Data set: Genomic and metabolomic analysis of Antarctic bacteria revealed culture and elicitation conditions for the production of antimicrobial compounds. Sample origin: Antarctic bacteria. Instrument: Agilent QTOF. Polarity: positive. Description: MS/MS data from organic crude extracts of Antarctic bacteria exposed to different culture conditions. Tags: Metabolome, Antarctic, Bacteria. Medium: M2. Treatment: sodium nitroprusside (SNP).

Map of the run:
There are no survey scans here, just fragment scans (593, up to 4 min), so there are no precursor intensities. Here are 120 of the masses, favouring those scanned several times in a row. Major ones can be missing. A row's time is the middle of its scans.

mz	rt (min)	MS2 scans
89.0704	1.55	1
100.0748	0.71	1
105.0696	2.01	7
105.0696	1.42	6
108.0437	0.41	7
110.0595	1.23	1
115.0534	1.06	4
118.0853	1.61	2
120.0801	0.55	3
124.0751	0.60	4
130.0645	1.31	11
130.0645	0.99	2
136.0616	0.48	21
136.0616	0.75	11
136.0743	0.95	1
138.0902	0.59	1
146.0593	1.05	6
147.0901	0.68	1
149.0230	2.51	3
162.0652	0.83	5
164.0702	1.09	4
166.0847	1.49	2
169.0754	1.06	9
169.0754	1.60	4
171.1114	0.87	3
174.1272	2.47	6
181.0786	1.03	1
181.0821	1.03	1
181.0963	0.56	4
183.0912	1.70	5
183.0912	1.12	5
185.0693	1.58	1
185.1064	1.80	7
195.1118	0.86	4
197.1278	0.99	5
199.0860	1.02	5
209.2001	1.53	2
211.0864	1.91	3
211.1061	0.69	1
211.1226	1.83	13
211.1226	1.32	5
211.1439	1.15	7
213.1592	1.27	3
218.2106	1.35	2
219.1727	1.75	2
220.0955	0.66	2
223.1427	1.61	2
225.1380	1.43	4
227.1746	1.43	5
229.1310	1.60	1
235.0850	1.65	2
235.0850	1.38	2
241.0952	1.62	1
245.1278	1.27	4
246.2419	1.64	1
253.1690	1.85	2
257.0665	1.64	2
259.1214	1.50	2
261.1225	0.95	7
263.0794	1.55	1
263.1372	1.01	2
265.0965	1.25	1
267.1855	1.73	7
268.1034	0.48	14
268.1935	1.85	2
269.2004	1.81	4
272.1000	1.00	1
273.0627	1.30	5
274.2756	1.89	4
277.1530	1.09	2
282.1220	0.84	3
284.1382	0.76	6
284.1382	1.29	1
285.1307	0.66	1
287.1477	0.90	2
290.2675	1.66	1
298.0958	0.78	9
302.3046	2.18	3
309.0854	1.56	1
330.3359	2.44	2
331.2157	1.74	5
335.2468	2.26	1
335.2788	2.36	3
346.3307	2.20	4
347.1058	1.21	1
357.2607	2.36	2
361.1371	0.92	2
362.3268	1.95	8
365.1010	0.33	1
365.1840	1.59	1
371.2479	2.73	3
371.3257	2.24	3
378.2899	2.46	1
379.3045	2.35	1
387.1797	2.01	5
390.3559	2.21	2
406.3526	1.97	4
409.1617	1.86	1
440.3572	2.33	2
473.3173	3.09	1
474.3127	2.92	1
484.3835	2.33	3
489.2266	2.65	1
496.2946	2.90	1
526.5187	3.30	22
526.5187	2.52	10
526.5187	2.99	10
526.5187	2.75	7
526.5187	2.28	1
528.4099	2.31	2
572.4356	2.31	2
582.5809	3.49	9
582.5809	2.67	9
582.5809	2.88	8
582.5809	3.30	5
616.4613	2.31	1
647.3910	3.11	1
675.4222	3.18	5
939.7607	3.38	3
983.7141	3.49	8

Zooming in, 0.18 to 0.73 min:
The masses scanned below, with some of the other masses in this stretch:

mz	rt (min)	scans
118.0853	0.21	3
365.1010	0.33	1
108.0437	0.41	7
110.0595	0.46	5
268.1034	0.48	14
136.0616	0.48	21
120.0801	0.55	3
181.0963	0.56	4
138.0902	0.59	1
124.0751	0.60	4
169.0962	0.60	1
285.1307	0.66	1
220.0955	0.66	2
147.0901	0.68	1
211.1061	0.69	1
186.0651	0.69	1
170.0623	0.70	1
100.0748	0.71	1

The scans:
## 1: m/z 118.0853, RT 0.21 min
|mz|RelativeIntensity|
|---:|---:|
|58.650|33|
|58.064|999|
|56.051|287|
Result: Ion formula C5H12NO2+; adduct and structure open. Confidence 0.98.
Annotated peaks: m/z 58.064 C3H8N+ | m/z 56.051 C3H6N+

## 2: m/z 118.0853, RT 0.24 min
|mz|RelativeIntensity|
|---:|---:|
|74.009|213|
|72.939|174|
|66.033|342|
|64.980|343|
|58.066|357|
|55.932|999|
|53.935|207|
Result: Best ion formula, uncertain: C5H12NO2+. Much of the strong signal is not assigned to this ion.

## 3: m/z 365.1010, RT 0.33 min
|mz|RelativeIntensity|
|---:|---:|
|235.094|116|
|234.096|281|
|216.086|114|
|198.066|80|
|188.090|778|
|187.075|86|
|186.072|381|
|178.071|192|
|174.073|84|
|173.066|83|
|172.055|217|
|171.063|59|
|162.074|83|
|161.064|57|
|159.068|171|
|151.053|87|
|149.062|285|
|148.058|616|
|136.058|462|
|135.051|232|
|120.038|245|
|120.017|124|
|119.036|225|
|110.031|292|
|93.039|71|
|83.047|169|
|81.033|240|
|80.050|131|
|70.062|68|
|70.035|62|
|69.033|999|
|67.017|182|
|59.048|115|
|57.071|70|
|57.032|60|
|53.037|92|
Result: By mass alone: 80.050 C5H6N+, 59.048 C3H7O+, 57.071 C4H9+, 57.032 C3H5O+. No formula scored well. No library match.

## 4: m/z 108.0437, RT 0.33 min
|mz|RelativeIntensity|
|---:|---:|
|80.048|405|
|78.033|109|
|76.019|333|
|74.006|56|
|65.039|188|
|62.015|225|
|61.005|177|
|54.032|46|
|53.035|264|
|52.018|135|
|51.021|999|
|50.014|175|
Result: Ion C6H6NO+, likely [M+H]+ of C6H5NO; structure open. Confidence 0.97.
Possible structures for C6H5NO [M+H]+ (probability): 0.10 Nitrosobenzene, O=Nc1ccccc1 | 0.05 Pyridine-3-carbaldehyde, O=Cc1cccnc1 | 0.04 1,4-benzoquinone imine, N=C1C=CC(=O)C=C1 | 0.04 7-oxabicyclo[4.1.0]hepta-1(6),2,4-trien-3-amine, Nc1ccc2c(c1)O2 | 0.77 not listed
Annotated peaks: m/z 80.048 C5H6N+ | m/z 78.033 C5H4N+ | m/z 65.039 C5H5+ | m/z 54.032 C3H4N+ | m/z 52.018 C3H2N+

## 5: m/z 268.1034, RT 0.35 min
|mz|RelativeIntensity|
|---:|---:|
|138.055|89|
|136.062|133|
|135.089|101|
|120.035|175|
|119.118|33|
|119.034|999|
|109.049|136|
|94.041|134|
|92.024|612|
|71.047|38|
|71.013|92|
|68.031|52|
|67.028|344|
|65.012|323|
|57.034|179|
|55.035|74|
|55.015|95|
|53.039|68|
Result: [M+H]+ of C10H13N5O4, probably Adenosine, Nc1ncnc2c1ncn2C1OC(CO)C(O)C1O. Confidence 0.78.
Possible structures for C10H13N5O4 [M+H]+ (probability): 0.78 Adenosine, Nc1ncnc2c1ncn2C1OC(CO)C(O)C1O | 0.22 not listed
Annotated peaks: m/z 138.055 C7H8NO2+ | m/z 136.062 C5H6N5+ protonated adenine | m/z 109.049 C3H9O4+ | m/z 92.024 C4H2N3+ | m/z 71.013 C3H3O2+ | m/z 67.028 C3H3N2+ | m/z 65.012 C3HN2+ | m/z 57.034 C3H5O+ | m/z 53.039 C4H5+

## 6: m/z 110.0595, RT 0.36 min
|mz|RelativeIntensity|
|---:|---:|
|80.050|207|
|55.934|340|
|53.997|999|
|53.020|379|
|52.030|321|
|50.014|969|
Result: Ion C6H8NO+, likely [M+H]+ of C6H7NO; structure open. Confidence 0.81.
Annotated peaks: m/z 80.050 C5H6N+ | m/z 53.997 C2NO+

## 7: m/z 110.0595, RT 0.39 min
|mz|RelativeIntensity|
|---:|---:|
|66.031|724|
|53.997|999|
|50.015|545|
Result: Ion C6H8NO+, likely [M+H]+ of C6H7NO; structure open. Confidence 0.86.
Possible structures for C6H7NO [M+H]+ (probability): 0.37 Cn1cccc1C=O | 0.10 1-Methyl-2-pyridone, Cn1ccccc1=O | 0.04 3-Hydroxy-2-methylpyridine, Cc1ncccc1O | 0.49 not listed
Annotated peaks: m/z 53.997 C2NO+

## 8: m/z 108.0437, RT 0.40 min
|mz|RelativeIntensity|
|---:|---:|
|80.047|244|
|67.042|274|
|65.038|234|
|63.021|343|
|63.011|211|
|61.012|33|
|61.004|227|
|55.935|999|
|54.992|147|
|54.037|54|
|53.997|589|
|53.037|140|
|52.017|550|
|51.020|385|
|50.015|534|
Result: Ion C6H6NO+, likely [M+H]+ of C6H5NO; structure open. Confidence 0.89.
Annotated peaks: m/z 65.038 C5H5+ | m/z 53.997 C2NO+ | m/z 53.037 C4H5+ | m/z 52.017 C3H2N+

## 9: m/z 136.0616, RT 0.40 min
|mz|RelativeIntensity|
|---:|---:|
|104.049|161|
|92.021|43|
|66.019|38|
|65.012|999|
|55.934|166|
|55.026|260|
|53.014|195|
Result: Ion formula C5H6N5+; adduct and structure open. A better scan would help confirm this. Confidence 0.98.
Annotated peaks: m/z 65.012 C3HN2+ | m/z 53.014 C2HN2+

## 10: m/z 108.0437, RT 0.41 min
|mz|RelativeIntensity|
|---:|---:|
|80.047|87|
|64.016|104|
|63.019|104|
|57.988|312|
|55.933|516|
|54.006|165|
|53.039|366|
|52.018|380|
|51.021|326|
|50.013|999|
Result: Ion formula C6H6NO+; adduct and structure open. A better scan would help confirm this. Much of the strong signal is not assigned to this ion.

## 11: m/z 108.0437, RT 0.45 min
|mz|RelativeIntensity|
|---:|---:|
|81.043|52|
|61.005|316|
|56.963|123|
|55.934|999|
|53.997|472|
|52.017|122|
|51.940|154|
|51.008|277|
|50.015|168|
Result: Ion formula C6H6NO+; adduct and structure open. A better scan would help confirm this. Much of the strong signal is not assigned to this ion.

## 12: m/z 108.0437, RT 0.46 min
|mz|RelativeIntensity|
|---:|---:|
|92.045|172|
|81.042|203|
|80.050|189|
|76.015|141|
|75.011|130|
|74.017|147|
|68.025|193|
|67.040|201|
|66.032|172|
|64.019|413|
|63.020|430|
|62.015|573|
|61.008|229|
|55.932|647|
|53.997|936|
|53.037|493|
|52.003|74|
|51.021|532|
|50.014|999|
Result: Ion C6H6NO+, likely [M+H]+ of C6H5NO; structure open. Confidence 0.72.
Annotated peaks: m/z 80.050 C5H6N+ | m/z 66.032 C4H4N+ | m/z 64.019 C4H2N+ | m/z 53.997 C2NO+

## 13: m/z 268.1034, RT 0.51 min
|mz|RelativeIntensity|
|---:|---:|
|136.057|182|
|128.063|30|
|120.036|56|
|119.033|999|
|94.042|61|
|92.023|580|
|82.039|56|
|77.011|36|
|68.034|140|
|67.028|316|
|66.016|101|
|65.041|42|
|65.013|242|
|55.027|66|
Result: [M+H]+ of C10H13N5O4, probably Adenosine, Nc1ncnc2c1ncn2C1OC(CO)C(O)C1O. Confidence 0.79. Class: Purine nucleosides.
Possible structures for C10H13N5O4 [M+H]+ (probability): 0.79 Adenosine, Nc1ncnc2c1ncn2C1OC(CO)C(O)C1O | 0.21 not listed
Annotated peaks: m/z 92.023 C4H2N3+ | m/z 82.039 C3H4N3+ | m/z 67.028 C3H3N2+ | m/z 65.013 C3HN2+ | m/z 55.027 C2H3N2+

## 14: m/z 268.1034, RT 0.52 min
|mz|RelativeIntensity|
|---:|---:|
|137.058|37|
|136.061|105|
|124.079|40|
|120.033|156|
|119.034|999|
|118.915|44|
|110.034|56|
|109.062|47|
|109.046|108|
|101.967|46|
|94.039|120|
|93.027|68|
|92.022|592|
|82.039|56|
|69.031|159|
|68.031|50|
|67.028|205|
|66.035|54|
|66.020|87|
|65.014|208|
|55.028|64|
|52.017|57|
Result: [M+H]+ of C10H13N5O4, probably Adenosine, Nc1ncnc2c1ncn2C1OC(CO)C(O)C1O. Confidence 0.77.
Possible structures for C10H13N5O4 [M+H]+ (probability): 0.77 Adenosine, Nc1ncnc2c1ncn2C1OC(CO)C(O)C1O | 0.23 not listed
Annotated peaks: m/z 136.061 C5H6N5+ protonated adenine | m/z 110.034 C4H4N3O+ | m/z 94.039 C4H4N3+ | m/z 92.022 C4H2N3+ | m/z 82.039 C3H4N3+ | m/z 67.028 C3H3N2+ | m/z 66.035 C4H4N+ | m/z 65.014 C3HN2+ | m/z 55.028 C2H3N2+ | m/z 52.017 C3H2N+

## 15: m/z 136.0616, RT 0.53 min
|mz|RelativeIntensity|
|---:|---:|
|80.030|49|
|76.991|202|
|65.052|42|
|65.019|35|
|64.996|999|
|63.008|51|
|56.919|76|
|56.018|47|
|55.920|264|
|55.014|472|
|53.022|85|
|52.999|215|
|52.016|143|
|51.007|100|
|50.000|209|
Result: Best ion formula, uncertain: C5H6N5+. A better scan would help confirm this. Much of the strong signal is not assigned to this ion.

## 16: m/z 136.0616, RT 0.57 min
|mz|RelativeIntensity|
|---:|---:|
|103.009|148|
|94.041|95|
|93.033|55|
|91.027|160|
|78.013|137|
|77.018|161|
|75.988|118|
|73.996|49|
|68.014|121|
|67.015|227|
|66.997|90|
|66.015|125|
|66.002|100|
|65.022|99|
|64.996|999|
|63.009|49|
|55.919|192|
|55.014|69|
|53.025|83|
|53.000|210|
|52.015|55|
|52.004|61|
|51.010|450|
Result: Ion formula C5H6N5+; adduct and structure open. A better scan would help confirm this. Much of the strong signal is not assigned to this ion.

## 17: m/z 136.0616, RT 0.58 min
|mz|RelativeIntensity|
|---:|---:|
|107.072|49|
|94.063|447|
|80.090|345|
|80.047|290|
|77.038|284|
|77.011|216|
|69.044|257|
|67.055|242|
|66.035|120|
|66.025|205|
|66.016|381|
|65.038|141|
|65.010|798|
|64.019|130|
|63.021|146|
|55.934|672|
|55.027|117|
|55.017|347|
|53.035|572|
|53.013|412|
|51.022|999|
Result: Ion formula C5H6N5+; adduct and structure open. Much of the strong signal is not assigned to this ion.

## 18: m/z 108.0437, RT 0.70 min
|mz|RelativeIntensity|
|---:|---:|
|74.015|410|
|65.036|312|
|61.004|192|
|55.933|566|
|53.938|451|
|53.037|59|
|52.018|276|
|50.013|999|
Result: Best ion formula, uncertain: C6H6NO+. Much of the strong signal is not assigned to this ion.

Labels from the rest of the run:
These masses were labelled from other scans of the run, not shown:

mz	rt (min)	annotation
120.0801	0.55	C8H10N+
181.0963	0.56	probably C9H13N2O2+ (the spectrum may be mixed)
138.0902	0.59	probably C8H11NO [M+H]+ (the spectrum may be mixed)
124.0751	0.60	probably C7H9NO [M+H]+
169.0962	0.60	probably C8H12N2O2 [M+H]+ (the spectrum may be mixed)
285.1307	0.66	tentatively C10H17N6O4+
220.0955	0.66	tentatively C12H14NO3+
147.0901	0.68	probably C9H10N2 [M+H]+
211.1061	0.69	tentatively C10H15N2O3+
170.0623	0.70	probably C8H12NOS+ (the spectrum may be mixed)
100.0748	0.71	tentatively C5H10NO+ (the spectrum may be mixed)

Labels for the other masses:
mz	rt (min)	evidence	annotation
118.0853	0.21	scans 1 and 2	C5H12NO2+
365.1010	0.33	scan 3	unassigned
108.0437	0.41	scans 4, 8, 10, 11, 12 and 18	probably C6H5NO [M+H]+
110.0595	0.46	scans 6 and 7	probably C6H7NO [M+H]+
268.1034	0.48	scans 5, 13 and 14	likely Adenosine, C10H13N5O4 [M+H]+
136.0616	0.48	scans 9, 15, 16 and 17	probably C5H6N5+
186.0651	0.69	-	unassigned